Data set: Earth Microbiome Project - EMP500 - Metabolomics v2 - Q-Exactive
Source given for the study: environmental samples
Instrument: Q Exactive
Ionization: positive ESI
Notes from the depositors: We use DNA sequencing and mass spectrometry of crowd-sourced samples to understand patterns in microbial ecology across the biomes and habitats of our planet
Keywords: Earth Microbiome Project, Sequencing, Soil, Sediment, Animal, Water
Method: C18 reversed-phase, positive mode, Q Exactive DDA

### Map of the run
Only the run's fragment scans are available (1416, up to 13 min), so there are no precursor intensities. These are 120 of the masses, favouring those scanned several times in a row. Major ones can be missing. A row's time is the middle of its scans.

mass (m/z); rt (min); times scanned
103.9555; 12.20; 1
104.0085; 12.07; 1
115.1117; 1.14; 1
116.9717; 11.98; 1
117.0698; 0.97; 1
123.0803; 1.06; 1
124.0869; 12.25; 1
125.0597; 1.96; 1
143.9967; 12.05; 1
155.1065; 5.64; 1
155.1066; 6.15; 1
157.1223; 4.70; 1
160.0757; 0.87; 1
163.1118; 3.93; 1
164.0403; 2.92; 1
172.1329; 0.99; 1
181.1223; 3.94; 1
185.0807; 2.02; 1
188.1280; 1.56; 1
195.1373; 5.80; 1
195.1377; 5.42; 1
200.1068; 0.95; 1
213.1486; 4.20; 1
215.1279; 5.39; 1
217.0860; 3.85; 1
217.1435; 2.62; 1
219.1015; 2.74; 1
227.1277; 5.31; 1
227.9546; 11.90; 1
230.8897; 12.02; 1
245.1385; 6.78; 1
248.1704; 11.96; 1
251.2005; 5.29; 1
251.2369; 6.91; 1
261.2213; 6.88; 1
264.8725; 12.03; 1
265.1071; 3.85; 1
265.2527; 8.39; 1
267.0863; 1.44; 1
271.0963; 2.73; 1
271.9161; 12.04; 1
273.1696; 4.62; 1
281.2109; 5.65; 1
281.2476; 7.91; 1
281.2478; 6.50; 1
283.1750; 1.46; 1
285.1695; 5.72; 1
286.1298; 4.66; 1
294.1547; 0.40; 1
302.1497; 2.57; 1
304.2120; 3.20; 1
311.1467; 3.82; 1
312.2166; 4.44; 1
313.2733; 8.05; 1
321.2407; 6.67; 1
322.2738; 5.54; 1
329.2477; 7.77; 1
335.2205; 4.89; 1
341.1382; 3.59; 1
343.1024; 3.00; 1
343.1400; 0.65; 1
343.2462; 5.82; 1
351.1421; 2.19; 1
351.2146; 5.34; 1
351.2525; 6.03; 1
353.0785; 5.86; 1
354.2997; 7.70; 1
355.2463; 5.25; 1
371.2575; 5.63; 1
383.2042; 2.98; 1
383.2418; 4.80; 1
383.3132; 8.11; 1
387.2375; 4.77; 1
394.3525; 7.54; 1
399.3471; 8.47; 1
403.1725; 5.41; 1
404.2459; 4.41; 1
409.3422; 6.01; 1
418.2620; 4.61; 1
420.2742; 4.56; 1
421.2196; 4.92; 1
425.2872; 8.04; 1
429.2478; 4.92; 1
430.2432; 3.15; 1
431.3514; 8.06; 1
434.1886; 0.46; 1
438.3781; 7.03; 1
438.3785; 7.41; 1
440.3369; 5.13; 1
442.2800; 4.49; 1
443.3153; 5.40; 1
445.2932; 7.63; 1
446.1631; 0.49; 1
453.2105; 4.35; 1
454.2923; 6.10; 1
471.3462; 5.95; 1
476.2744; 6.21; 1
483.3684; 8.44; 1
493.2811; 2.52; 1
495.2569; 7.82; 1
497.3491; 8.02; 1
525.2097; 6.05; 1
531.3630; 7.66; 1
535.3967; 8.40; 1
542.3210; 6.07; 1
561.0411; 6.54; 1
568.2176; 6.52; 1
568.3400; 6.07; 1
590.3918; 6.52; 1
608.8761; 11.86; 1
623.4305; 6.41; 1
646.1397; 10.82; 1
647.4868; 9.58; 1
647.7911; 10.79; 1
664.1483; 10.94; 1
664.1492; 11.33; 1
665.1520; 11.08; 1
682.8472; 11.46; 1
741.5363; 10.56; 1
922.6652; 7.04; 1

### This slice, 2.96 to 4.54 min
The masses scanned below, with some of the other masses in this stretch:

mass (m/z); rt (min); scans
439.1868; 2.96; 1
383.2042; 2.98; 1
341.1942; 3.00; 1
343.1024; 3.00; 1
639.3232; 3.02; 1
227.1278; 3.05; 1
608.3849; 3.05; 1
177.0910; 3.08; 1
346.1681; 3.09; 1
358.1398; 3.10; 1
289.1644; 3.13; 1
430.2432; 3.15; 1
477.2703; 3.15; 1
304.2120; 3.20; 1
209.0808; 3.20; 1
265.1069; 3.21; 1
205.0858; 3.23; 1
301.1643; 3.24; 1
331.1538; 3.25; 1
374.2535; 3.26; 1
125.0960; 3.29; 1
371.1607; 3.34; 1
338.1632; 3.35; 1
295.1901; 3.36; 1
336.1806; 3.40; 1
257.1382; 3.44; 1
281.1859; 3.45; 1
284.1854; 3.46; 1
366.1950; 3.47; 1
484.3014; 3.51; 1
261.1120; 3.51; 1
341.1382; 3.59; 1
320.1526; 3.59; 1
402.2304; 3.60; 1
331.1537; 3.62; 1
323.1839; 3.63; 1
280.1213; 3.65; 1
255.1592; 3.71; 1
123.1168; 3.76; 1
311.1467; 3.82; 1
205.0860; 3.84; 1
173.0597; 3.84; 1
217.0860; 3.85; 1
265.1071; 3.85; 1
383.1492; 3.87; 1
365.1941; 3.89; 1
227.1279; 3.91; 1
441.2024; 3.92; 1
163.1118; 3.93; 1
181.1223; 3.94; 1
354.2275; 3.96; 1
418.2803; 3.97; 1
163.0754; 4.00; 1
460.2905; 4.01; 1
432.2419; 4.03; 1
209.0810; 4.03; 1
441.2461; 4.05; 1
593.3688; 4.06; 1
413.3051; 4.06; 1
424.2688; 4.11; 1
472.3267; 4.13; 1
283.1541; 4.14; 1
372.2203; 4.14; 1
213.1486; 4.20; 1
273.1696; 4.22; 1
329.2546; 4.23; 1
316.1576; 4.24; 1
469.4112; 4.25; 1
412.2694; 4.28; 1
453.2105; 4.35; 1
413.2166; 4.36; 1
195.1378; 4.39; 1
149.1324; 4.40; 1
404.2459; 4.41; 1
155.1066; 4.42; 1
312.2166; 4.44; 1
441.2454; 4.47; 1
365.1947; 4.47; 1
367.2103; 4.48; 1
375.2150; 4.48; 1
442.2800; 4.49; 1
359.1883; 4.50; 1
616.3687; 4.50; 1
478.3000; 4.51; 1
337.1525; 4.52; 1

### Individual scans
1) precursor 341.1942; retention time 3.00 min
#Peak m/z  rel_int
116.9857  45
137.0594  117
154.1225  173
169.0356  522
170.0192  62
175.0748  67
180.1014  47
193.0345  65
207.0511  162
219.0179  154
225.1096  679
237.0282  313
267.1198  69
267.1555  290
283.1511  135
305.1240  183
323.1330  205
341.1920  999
Best ion formula, uncertain: C16H30NaO6+. This scan alone may not settle the call.

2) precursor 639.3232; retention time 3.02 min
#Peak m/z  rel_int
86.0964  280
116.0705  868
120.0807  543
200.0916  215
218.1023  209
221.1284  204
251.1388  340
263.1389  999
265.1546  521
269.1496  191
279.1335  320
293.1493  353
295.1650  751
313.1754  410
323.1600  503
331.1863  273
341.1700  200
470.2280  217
C30H47N4O11+; most likely C30H46N4O11 as [M+H]+. No structure assigned.
Peaks:
- m/z 86.0964 C5H12N+
- m/z 116.0705 C5H10NO2+
- m/z 120.0807 C8H10N+
- m/z 200.0916 C9H14NO4+
- m/z 218.1023 C9H16NO5+
- m/z 221.1284 C12H17N2O2+
- m/z 251.1388 C13H19N2O3+
- m/z 263.1389 C14H19N2O3+
- m/z 265.1546 C14H21N2O3+
- m/z 269.1496 C13H21N2O4+
- m/z 279.1335 C14H19N2O4+
- m/z 293.1493 C15H21N2O4+
- m/z 295.1650 C15H23N2O4+
- m/z 313.1754 C15H25N2O5+
- m/z 323.1600 C16H23N2O5+
- m/z 331.1863 C15H27N2O6+
- m/z 341.1700 C16H25N2O6+
Candidates for C30H46N4O11 [M+H]+, with the chance of each:
- CC(C)CC(NC(=O)C(NCC(=O)C(O)C(O)C(O)CO)C(C)O)C(=O)NC(Cc1ccccc1)C(=O)N1CCCC1C(=O)O (in silico): 0.18
- something else: 0.82

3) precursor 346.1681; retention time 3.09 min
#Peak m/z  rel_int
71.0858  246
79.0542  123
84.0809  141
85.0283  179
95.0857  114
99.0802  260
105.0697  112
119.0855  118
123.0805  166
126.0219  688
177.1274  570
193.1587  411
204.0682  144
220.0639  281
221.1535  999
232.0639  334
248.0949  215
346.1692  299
Composition C16H28NO5S+; not identified further.
Peaks:
- m/z 71.0858 C5H11+
- m/z 79.0542 C6H7+
- m/z 84.0809 C5H10N+
- m/z 85.0283 C4H5O2+
- m/z 95.0857 C7H11+
- m/z 99.0802 C6H11O+
- m/z 105.0697 C8H9+
- m/z 119.0855 C9H11+
- m/z 123.0805 C8H11O+
- m/z 126.0219 C2H8NO3S+
- m/z 177.1274 C12H17O+
- m/z 193.1587 C13H21O+
- m/z 204.0682 C8H14NO3S+
- m/z 220.0639 C8H14NO4S+
- m/z 221.1535 C14H21O2+
- m/z 232.0639 C9H14NO4S+
- m/z 248.0949 C10H18NO4S+ (C6H10O lost)
- m/z 346.1692 C16H28NO5S+ (precursor)

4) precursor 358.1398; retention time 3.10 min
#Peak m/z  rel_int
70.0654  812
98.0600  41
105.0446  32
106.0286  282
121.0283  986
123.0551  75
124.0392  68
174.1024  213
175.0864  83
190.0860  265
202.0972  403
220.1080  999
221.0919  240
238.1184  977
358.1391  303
C18H20N3O5+; most likely C18H19N3O5 as [M+H]+. No structure assigned. Class: Carboxylic acids and derivatives.
Peaks:
- m/z 70.0654 C4H8N+
- m/z 98.0600 C5H8NO+
- m/z 106.0286 C6H4NO+
- m/z 121.0283 C7H5O2+
- m/z 123.0551 C6H7N2O+
- m/z 124.0392 C6H6NO2+
- m/z 174.1024 C10H12N3+
- m/z 175.0864 C10H11N2O+
- m/z 190.0860 C11H12NO2+
- m/z 202.0972 C11H12N3O+
- m/z 220.1080 C11H14N3O2+
- m/z 221.0919 C11H13N2O3+
- m/z 238.1184 C11H16N3O3+
- m/z 358.1391 C18H20N3O5+ (precursor)

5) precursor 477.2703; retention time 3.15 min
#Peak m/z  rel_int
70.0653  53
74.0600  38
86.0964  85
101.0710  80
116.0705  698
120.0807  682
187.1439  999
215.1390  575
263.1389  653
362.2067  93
C24H37N4O6+; most likely C24H36N4O6 as [M+H]+. No structure assigned.
Peaks:
- m/z 70.0653 C4H8N+
- m/z 86.0964 C5H12N+
- m/z 101.0710 C4H9N2O+
- m/z 116.0705 C5H10NO2+
- m/z 120.0807 C8H10N+
- m/z 187.1439 C9H19N2O2+
- m/z 215.1390 C10H19N2O3+
- m/z 263.1389 C14H19N2O3+
- m/z 362.2067 C19H28N3O4+
Candidates for C24H36N4O6 [M+H]+, with the chance of each:
- CCC(C)C(NC(=O)C(N)C(C)O)C(=O)NC(Cc1ccccc1)C(=O)N1CCCC1C(=O)O (in silico): 0.19
- CC(C)CC(NC(=O)C(N)C(C)O)C(=O)NC(Cc1ccccc1)C(=O)N1CCCC1C(=O)O (in silico): 0.03
- something else: 0.78

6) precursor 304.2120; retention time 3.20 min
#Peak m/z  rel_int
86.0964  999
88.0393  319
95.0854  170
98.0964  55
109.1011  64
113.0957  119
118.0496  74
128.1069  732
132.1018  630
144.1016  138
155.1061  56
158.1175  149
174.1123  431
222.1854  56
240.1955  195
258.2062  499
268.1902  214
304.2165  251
C15H30NO5+; most likely C15H29NO5 as [M+H]+. No structure assigned.
Peaks:
- m/z 86.0964 C5H12N+
- m/z 88.0393 C3H6NO2+
- m/z 95.0854 C7H11+
- m/z 98.0964 C6H12N+
- m/z 109.1011 C8H13+
- m/z 113.0957 C7H13O+
- m/z 118.0496 C4H8NO3+
- m/z 128.1069 C7H14NO+
- m/z 132.1018 C6H14NO2+
- m/z 144.1016 C7H14NO2+
- m/z 155.1061 C9H15O2+
- m/z 158.1175 C8H16NO2+
- m/z 174.1123 C8H16NO3+
- m/z 222.1854 C14H24NO+
- m/z 240.1955 C14H26NO2+ (CH2O2 + H2O lost)
- m/z 258.2062 C14H28NO3+ (CH2O2 lost)
- m/z 268.1902 C15H26NO3+ (2 H2O lost)

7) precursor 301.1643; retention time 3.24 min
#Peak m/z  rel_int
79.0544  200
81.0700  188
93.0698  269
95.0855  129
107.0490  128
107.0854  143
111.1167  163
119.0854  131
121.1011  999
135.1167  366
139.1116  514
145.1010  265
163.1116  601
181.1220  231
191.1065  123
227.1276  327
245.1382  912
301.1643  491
Composition C15H25O6+; not identified further.
Peaks:
- m/z 79.0544 C6H7+
- m/z 81.0700 C6H9+
- m/z 93.0698 C7H9+
- m/z 95.0855 C7H11+
- m/z 107.0490 C7H7O+
- m/z 107.0854 C8H11+
- m/z 111.1167 C8H15+
- m/z 119.0854 C9H11+
- m/z 135.1167 C10H15+
- m/z 139.1116 C9H15O+
- m/z 145.1010 C11H13+
- m/z 163.1116 C11H15O+
- m/z 181.1220 C11H17O2+
- m/z 191.1065 C12H15O2+
- m/z 227.1276 C12H19O4+ (C3H6O2 lost)
- m/z 245.1382 C12H21O5+ (C3H4O lost)
- m/z 301.1643 C15H25O6+ (precursor)

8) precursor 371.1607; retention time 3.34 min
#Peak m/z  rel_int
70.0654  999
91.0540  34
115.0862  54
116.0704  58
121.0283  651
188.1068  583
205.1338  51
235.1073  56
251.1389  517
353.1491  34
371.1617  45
C20H23N2O5+; most likely C20H22N2O5 as [M+H]+. No structure assigned.
Peaks:
- m/z 70.0654 C4H8N+
- m/z 115.0862 C5H11N2O+
- m/z 116.0704 C5H10NO2+
- m/z 121.0283 C7H5O2+
- m/z 188.1068 C12H14NO+
- m/z 205.1338 C12H17N2O+
- m/z 235.1073 C12H15N2O3+
- m/z 251.1389 C13H19N2O3+
- m/z 371.1617 C20H23N2O5+ (precursor)

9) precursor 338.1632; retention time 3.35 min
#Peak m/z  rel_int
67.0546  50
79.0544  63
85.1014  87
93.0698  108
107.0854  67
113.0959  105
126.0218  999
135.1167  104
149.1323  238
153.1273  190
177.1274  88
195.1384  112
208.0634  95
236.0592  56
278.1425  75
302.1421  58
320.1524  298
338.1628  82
Best ion formula, uncertain: C14H28NO6S+.
Peaks:
- m/z 67.0546 C5H7+
- m/z 79.0544 C6H7+
- m/z 85.1014 C6H13+
- m/z 93.0698 C7H9+
- m/z 107.0854 C8H11+
- m/z 113.0959 C7H13O+
- m/z 126.0218 C2H8NO3S+
- m/z 135.1167 C10H15+
- m/z 149.1323 C11H17+
- m/z 153.1273 C10H17O+
- m/z 177.1274 C12H17O+
- m/z 195.1384 C12H19O2+
- m/z 208.0634 C7H14NO4S+
- m/z 236.0592 C8H14NO5S+
- m/z 278.1425 C12H24NO4S+ (C2H4O2 lost)
- m/z 302.1421 C14H24NO4S+ (2 H2O lost)
- m/z 320.1524 C14H26NO5S+ (H2O lost)
- m/z 338.1628 C14H28NO6S+ (precursor)

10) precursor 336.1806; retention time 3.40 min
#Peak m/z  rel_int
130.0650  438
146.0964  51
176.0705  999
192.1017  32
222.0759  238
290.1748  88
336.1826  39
C18H26NO5+; most likely C18H25NO5 as [M+H]+. No structure assigned.
Peaks:
- m/z 130.0650 C9H8N+
- m/z 146.0964 C10H12N+
- m/z 176.0705 C10H10NO2+
- m/z 222.0759 C11H12NO4+
- m/z 290.1748 C17H24NO3+ (CH2O2 lost)
- m/z 336.1826 C18H26NO5+ (precursor)
Candidates for C18H25NO5 [M+H]+, with the chance of each:
- CCCCCC(=O)CC(NC(Cc1ccccc1)C(=O)O)C(=O)O (in silico): 0.17
- something else: 0.83

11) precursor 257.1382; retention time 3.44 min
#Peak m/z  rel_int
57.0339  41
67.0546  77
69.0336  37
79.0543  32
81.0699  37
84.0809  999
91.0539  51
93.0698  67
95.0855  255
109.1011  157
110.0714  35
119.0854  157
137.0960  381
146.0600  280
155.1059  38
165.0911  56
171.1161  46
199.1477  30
Neutral losses: C6H10O5 to 95.0855. Fragments with one fitting formula: 165.0911 C10H13O2+, 137.0960 C9H13O+, 119.0854 C9H11+, 109.1011 C8H13+, 95.0855 C7H11+, 93.0698 C7H9+, 91.0539 C7H7+, 84.0809 C5H10N+, 67.0546 C5H7+.

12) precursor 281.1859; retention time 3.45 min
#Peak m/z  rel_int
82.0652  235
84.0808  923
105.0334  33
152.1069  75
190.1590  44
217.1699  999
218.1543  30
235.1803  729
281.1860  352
Best ion formula, uncertain: C15H25N2O3+.
Peaks:
- m/z 82.0652 C5H8N+
- m/z 84.0808 C5H10N+
- m/z 152.1069 C9H14NO+
- m/z 190.1590 C13H20N+ (C2H5NO3 lost)
- m/z 217.1699 C14H21N2+ (CH2O2 + H2O lost)
- m/z 235.1803 C14H23N2O+ (CH2O2 lost)
- m/z 281.1860 C15H25N2O3+ (precursor)

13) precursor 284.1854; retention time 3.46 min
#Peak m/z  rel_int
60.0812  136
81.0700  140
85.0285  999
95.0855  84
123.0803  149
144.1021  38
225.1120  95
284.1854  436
[M+H]+ of CAR 8:2, C15H25NO4 (rule-based lipid annotation).
Peaks:
- m/z 60.0812 C3H10N+
- m/z 81.0700 C6H9+
- m/z 85.0285 C4H5O2+
- m/z 95.0855 C7H11+
- m/z 123.0803 C8H11O+
- m/z 225.1120 C12H17O4+ (C3H9N lost)
- m/z 284.1854 C15H26NO4+ (precursor)

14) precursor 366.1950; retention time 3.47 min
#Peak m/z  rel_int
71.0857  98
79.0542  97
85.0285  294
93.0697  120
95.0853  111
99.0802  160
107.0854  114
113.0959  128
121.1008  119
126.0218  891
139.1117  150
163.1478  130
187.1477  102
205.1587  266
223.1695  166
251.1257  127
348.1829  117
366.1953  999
A weak lead: FA 14:1;O2 amide of taurine, C16H31NO6S, [M+H]+.
Peaks:
- m/z 71.0857 C5H11+
- m/z 79.0542 C6H7+
- m/z 85.0285 C4H5O2+
- m/z 93.0697 C7H9+
- m/z 95.0853 C7H11+
- m/z 99.0802 C6H11O+
- m/z 107.0854 C8H11+
- m/z 113.0959 C7H13O+
- m/z 126.0218 C2H8NO3S+
- m/z 139.1117 C9H15O+
- m/z 163.1478 C12H19+
- m/z 187.1477 C14H19+
- m/z 205.1587 C14H21O+
- m/z 223.1695 C14H23O2+
- m/z 348.1829 C16H30NO5S+ (H2O lost)
- m/z 366.1953 C16H32NO6S+ (precursor)

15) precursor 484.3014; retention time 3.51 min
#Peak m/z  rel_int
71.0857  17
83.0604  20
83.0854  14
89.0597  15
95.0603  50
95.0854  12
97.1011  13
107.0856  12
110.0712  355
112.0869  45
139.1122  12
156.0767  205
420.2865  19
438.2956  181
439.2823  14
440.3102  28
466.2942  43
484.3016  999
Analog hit: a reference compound | CCCCCCCCCCCC(=O)NC(Cc1c[nH]cn1)C(=O)O | [M+H]+ | delta +146.0579 | +C6H10O4. Ion C24H42N3O7+, neutral C24H41N3O7. The link is tentative.
Peaks:
- m/z 71.0857 C5H11+
- m/z 83.0604 C4H7N2+
- m/z 95.0603 C5H7N2+
- m/z 95.0854 C7H11+
- m/z 110.0712 C5H8N3+
- m/z 112.0869 C5H10N3+
- m/z 156.0767 C6H10N3O2+
- m/z 438.2956 C23H40N3O5+ (CH2O2 lost)
- m/z 484.3016 C24H42N3O7+ (precursor)

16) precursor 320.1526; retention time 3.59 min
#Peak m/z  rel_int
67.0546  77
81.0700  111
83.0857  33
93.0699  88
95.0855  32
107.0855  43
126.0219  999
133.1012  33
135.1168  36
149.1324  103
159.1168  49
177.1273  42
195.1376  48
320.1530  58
Composition C14H26NO5S+; not identified further.
Peaks:
- m/z 67.0546 C5H7+
- m/z 81.0700 C6H9+
- m/z 93.0699 C7H9+
- m/z 107.0855 C8H11+
- m/z 126.0219 C2H8NO3S+
- m/z 149.1324 C11H17+
- m/z 159.1168 C12H15+
- m/z 177.1273 C12H17O+
- m/z 195.1376 C12H19O2+
- m/z 320.1530 C14H26NO5S+ (precursor)

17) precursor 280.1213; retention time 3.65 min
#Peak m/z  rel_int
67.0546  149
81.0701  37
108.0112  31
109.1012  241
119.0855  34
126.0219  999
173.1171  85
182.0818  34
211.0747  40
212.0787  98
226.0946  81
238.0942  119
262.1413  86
Best ion formula, uncertain: C11H22NO5S+.
Peaks:
- m/z 67.0546 C5H7+
- m/z 109.1012 C8H13+
- m/z 126.0219 C2H8NO3S+
- m/z 173.1171 C9H17O3+

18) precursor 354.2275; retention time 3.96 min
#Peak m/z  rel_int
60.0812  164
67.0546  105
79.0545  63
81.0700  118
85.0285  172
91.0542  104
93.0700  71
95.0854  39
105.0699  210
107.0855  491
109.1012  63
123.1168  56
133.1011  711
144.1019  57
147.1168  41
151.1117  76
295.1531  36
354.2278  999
Composition C19H32NO5+; not identified further.
Peaks:
- m/z 60.0812 C3H10N+
- m/z 67.0546 C5H7+
- m/z 79.0545 C6H7+
- m/z 81.0700 C6H9+
- m/z 85.0285 C4H5O2+
- m/z 91.0542 C7H7+
- m/z 93.0700 C7H9+
- m/z 95.0854 C7H11+
- m/z 105.0699 C8H9+
- m/z 107.0855 C8H11+
- m/z 109.1012 C8H13+
- m/z 123.1168 C9H15+
- m/z 133.1011 C10H13+
- m/z 144.1019 C7H14NO2+
- m/z 147.1168 C11H15+
- m/z 151.1117 C10H15O+
- m/z 295.1531 C16H23O5+ (C3H9N lost)
- m/z 354.2278 C19H32NO5+ (precursor)

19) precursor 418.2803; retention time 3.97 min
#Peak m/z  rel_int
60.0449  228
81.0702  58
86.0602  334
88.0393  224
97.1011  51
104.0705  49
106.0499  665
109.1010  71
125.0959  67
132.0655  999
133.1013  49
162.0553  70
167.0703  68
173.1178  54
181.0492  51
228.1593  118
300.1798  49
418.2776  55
C21H40NO7+; most likely C21H39NO7 as [M+H]+. No structure assigned.
Peaks:
- m/z 60.0449 C2H6NO+
- m/z 81.0702 C6H9+
- m/z 86.0602 C4H8NO+
- m/z 88.0393 C3H6NO2+
- m/z 97.1011 C7H13+
- m/z 104.0705 C4H10NO2+
- m/z 106.0499 C3H8NO3+
- m/z 109.1010 C8H13+
- m/z 125.0959 C8H13O+
- m/z 132.0655 C5H10NO3+
- m/z 133.1013 C10H13+
- m/z 162.0553 C9H8NO2+
- m/z 167.0703 C9H11O3+
- m/z 173.1178 C9H17O3+
- m/z 181.0492 C9H9O4+
- m/z 228.1593 C12H22NO3+
- m/z 300.1798 C15H26NO5+
- m/z 418.2776 C21H40NO7+ (precursor)

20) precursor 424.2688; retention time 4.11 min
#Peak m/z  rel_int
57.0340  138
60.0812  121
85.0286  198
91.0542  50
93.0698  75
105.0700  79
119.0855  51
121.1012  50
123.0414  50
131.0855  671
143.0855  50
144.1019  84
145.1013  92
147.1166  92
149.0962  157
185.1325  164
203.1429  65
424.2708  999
Composition C23H38NO6+; not identified further.
Peaks:
- m/z 57.0340 C3H5O+
- m/z 60.0812 C3H10N+
- m/z 85.0286 C4H5O2+
- m/z 91.0542 C7H7+
- m/z 93.0698 C7H9+
- m/z 105.0700 C8H9+
- m/z 119.0855 C9H11+
- m/z 131.0855 C10H11+
- m/z 143.0855 C11H11+
- m/z 144.1019 C7H14NO2+
- m/z 145.1013 C11H13+
- m/z 147.1166 C11H15+
- m/z 149.0962 C10H13O+
- m/z 185.1325 C14H17+
- m/z 203.1429 C14H19O+
- m/z 424.2708 C23H38NO6+ (precursor)

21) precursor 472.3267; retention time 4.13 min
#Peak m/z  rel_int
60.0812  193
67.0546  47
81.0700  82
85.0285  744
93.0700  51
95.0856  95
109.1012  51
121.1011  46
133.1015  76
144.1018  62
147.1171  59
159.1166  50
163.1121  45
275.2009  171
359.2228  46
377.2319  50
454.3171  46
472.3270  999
C25H46NO7+; most likely C25H45NO7 as [M+H]+. No structure assigned.
Peaks:
- m/z 60.0812 C3H10N+
- m/z 67.0546 C5H7+
- m/z 81.0700 C6H9+
- m/z 85.0285 C4H5O2+
- m/z 93.0700 C7H9+
- m/z 95.0856 C7H11+
- m/z 109.1012 C8H13+
- m/z 133.1015 C10H13+
- m/z 144.1018 C7H14NO2+
- m/z 147.1171 C11H15+
- m/z 159.1166 C12H15+
- m/z 163.1121 C11H15O+
- m/z 377.2319 C22H33O5+
- m/z 454.3171 C25H44NO6+ (H2O lost)
- m/z 472.3270 C25H46NO7+ (precursor)

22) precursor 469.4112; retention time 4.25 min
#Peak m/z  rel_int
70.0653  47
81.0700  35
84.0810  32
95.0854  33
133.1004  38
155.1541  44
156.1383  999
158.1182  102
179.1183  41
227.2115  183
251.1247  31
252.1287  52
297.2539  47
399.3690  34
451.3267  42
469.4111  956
Best ion formula, uncertain: C26H53N4O3+.
Peaks:
- m/z 70.0653 C4H8N+
- m/z 155.1541 C9H19N2+
- m/z 156.1383 C9H18NO+
- m/z 158.1182 C8H16NO2+
- m/z 179.1183 C10H15N2O+
- m/z 227.2115 C13H27N2O+
- m/z 297.2539 C17H33N2O2+
- m/z 469.4111 C26H53N4O3+ (precursor)
Candidates for C26H52N4O3 [M+H]+, with the chance of each:
- CCC1CN(CCC(N)(CCN2CC(CC)OC(CC)C2)CN2CCOCC2)CC(CC)O1: 0.10
- something else: 0.90

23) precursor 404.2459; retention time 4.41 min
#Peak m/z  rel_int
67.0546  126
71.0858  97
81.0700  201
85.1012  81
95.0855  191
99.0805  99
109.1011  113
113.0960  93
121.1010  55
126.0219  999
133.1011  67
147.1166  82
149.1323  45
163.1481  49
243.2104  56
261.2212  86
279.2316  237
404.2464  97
C20H38NO5S+; most likely C20H37NO5S as [M+H]+. No structure assigned.
Peaks:
- m/z 67.0546 C5H7+
- m/z 71.0858 C5H11+
- m/z 81.0700 C6H9+
- m/z 85.1012 C6H13+
- m/z 95.0855 C7H11+
- m/z 99.0805 C6H11O+
- m/z 109.1011 C8H13+
- m/z 113.0960 C7H13O+
- m/z 126.0219 C2H8NO3S+
- m/z 133.1011 C10H13+
- m/z 147.1166 C11H15+
- m/z 149.1323 C11H17+
- m/z 163.1481 C12H19+
- m/z 243.2104 C18H27+
- m/z 261.2212 C18H29O+
- m/z 279.2316 C18H31O2+
- m/z 404.2464 C20H38NO5S+ (precursor)

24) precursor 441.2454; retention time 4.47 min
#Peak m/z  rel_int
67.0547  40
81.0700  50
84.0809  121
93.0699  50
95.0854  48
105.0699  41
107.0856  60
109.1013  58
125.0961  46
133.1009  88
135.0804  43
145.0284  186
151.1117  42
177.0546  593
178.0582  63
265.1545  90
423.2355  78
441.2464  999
Neutral losses: H2O to 423.2355. Fragments with one fitting formula: 151.1117 C10H15O+, 135.0804 C9H11O+, 133.1009 C10H13+, 125.0961 C8H13O+, 109.1013 C8H13+, 107.0856 C8H11+, 105.0699 C8H9+, 95.0854 C7H11+, 93.0699 C7H9+, 84.0809 C5H10N+, 81.0700 C6H9+, 67.0547 C5H7+.

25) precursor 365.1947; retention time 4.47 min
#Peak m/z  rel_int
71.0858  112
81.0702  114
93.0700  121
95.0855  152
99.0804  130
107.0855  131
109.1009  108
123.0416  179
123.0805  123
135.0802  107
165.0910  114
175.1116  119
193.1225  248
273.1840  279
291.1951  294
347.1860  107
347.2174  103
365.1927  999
Best ion formula, uncertain: C18H30NaO6+.
Peaks:
- m/z 71.0858 C5H11+
- m/z 81.0702 C6H9+
- m/z 93.0700 C7H9+
- m/z 95.0855 C7H11+
- m/z 99.0804 C6H11O+
- m/z 107.0855 C8H11+
- m/z 109.1009 C8H13+
- m/z 123.0416 C5H8NaO2+
- m/z 123.0805 C8H11O+
- m/z 135.0802 C9H11O+
- m/z 165.0910 C10H13O2+
- m/z 175.1116 C12H15O+
- m/z 193.1225 C12H17O2+
- m/z 273.1840 C18H25O2+
- m/z 291.1951 C18H27O3+
- m/z 365.1927 C18H30NaO6+ (precursor)

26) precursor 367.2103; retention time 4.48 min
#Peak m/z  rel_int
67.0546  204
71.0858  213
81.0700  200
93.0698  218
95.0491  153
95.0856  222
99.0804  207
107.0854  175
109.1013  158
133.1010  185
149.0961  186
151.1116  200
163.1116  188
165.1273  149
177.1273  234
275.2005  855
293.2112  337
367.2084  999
C18H32NaO6+; most likely C18H32O6 as [M+Na]+. No structure assigned.
Peaks:
- m/z 67.0546 C5H7+
- m/z 71.0858 C5H11+
- m/z 81.0700 C6H9+
- m/z 93.0698 C7H9+
- m/z 95.0491 C6H7O+
- m/z 95.0856 C7H11+
- m/z 99.0804 C6H11O+
- m/z 107.0854 C8H11+
- m/z 109.1013 C8H13+
- m/z 133.1010 C10H13+
- m/z 149.0961 C10H13O+
- m/z 151.1116 C10H15O+
- m/z 163.1116 C11H15O+
- m/z 165.1273 C11H17O+
- m/z 177.1273 C12H17O+
- m/z 275.2005 C18H27O2+
- m/z 293.2112 C18H29O3+
- m/z 367.2084 C18H32NaO6+ (precursor)

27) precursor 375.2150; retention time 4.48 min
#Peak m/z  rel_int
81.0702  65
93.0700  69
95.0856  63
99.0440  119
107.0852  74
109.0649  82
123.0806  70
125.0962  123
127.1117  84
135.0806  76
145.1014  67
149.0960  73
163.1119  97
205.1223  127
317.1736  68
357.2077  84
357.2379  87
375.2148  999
Best ion formula, uncertain: C20H32NaO5+.
Peaks:
- m/z 81.0702 C6H9+
- m/z 93.0700 C7H9+
- m/z 95.0856 C7H11+
- m/z 99.0440 C5H7O2+
- m/z 107.0852 C8H11+
- m/z 109.0649 C7H9O+
- m/z 123.0806 C8H11O+
- m/z 125.0962 C8H13O+
- m/z 127.1117 C8H15O+
- m/z 135.0806 C9H11O+
- m/z 145.1014 C11H13+
- m/z 149.0960 C10H13O+
- m/z 163.1119 C11H15O+
- m/z 205.1223 C13H17O2+
- m/z 375.2148 C20H32NaO5+ (precursor)

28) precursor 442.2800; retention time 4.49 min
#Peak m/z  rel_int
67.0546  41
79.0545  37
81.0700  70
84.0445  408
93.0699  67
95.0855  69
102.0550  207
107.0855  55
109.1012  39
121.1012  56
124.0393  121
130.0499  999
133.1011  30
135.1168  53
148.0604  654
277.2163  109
C23H40NO7+; most likely C23H39NO7 as [M+H]+. No structure assigned.
Peaks:
- m/z 67.0546 C5H7+
- m/z 81.0700 C6H9+
- m/z 84.0445 C4H6NO+
- m/z 93.0699 C7H9+
- m/z 95.0855 C7H11+
- m/z 102.0550 C4H8NO2+
- m/z 107.0855 C8H11+
- m/z 124.0393 C6H6NO2+
- m/z 130.0499 C5H8NO3+
- m/z 135.1168 C10H15+
- m/z 148.0604 C5H10NO4+
- m/z 277.2163 C18H29O2+

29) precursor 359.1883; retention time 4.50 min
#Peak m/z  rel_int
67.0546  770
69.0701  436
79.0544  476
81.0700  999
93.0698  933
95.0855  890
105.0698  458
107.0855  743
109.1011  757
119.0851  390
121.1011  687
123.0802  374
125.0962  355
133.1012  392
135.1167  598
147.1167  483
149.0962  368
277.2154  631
Candidate ion formulas, none certain: C18H31O5S+ 0.40; C21H28ClN2O+ 0.21. Fragments with one fitting formula: 149.0962 C10H13O+, 147.1167 C11H15+, 135.1167 C10H15+, 133.1012 C10H13+, 125.0962 C8H13O+, 123.0802 C8H11O+, 119.0851 C9H11+, 109.1011 C8H13+, 107.0855 C8H11+, 105.0698 C8H9+, 95.0855 C7H11+, 93.0698 C7H9+, 81.0700 C6H9+, 79.0544 C6H7+, 69.0701 C5H9+, 67.0546 C5H7+.

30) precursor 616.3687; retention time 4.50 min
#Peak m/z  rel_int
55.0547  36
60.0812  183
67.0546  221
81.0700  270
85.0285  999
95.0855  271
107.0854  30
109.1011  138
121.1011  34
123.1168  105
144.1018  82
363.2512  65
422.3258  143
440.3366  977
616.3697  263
C31H54NO11+; most likely C31H53NO11 as [M+H]+. No structure assigned.
Peaks:
- m/z 60.0812 C3H10N+
- m/z 67.0546 C5H7+
- m/z 81.0700 C6H9+
- m/z 85.0285 C4H5O2+
- m/z 95.0855 C7H11+
- m/z 109.1011 C8H13+
- m/z 123.1168 C9H15+
- m/z 144.1018 C7H14NO2+
- m/z 422.3258 C25H44NO4+
- m/z 440.3366 C25H46NO5+
- m/z 616.3697 C31H54NO11+ (precursor)

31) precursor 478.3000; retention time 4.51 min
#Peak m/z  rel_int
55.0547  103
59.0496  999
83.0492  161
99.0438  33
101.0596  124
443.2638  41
Best ion formula, uncertain: C23H44NO9+.
Peaks:
- m/z 55.0547 C4H7+
- m/z 59.0496 C3H7O+
- m/z 83.0492 C5H7O+
- m/z 101.0596 C5H9O2+
- m/z 443.2638 C23H39O8+ (H2O + NH3 lost)

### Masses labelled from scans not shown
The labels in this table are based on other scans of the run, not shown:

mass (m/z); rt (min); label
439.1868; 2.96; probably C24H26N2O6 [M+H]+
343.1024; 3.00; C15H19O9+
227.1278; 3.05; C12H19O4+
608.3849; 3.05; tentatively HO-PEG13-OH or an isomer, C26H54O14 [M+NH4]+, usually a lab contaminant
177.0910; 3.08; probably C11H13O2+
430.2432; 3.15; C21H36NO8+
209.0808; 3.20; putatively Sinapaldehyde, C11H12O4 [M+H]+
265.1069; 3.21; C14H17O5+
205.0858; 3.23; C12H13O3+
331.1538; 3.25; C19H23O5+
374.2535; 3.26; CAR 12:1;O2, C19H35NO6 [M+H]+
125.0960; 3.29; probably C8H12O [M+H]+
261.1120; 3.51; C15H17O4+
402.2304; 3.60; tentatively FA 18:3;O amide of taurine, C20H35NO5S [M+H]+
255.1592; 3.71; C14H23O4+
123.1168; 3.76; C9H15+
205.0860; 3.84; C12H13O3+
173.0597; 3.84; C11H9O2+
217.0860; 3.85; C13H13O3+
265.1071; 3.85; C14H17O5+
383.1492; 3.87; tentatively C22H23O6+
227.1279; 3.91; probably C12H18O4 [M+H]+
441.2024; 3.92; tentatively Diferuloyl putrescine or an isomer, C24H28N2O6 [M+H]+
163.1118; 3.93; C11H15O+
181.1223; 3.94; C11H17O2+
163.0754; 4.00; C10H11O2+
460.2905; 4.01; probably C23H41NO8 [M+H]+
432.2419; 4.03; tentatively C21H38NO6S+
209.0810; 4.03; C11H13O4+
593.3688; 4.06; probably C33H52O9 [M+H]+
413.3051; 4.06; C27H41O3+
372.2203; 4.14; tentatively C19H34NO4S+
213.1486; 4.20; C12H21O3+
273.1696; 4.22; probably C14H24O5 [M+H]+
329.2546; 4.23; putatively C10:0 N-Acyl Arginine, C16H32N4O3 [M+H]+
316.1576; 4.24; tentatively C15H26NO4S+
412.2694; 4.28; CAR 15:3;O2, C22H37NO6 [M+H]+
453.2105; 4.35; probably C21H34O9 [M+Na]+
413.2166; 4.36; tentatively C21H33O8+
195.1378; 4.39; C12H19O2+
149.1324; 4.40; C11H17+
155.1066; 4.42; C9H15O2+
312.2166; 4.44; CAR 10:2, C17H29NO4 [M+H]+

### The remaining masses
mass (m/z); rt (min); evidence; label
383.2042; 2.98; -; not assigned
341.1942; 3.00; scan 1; tentatively C16H30NaO6+
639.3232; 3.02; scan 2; probably C30H46N4O11 [M+H]+
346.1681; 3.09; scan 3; C16H28NO5S+
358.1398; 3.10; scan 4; probably C18H19N3O5 [M+H]+
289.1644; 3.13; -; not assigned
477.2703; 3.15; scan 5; probably C24H36N4O6 [M+H]+
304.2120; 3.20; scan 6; probably C15H29NO5 [M+H]+
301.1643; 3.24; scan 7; C15H25O6+
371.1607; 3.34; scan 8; probably C20H22N2O5 [M+H]+
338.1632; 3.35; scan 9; tentatively C14H28NO6S+
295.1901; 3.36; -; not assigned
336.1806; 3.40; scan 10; probably C18H25NO5 [M+H]+
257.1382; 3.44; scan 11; not assigned
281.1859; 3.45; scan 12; tentatively C15H25N2O3+
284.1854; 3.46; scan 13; CAR 8:2, C15H25NO4 [M+H]+
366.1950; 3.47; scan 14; tentatively FA 14:1;O2 amide of taurine, C16H31NO6S [M+H]+
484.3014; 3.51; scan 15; probably C24H41N3O7 [M+H]+
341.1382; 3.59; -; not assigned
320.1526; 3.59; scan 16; C14H26NO5S+
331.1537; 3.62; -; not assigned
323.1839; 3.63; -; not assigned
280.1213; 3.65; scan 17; tentatively C11H22NO5S+
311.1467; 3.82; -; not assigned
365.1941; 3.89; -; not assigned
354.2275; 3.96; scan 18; C19H32NO5+
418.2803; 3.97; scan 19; probably C21H39NO7 [M+H]+
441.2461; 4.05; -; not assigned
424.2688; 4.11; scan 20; C23H38NO6+
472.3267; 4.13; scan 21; probably C25H45NO7 [M+H]+
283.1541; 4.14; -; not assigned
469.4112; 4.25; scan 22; tentatively C26H53N4O3+
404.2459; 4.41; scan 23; probably C20H37NO5S [M+H]+
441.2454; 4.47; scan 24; not assigned
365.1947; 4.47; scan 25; tentatively C18H30NaO6+
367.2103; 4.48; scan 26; probably C18H32O6 [M+Na]+
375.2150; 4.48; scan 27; tentatively C20H32NaO5+
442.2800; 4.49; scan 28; probably C23H39NO7 [M+H]+
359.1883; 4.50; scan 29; not assigned
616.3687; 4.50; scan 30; probably C31H53NO11 [M+H]+
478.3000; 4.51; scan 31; tentatively C23H44NO9+
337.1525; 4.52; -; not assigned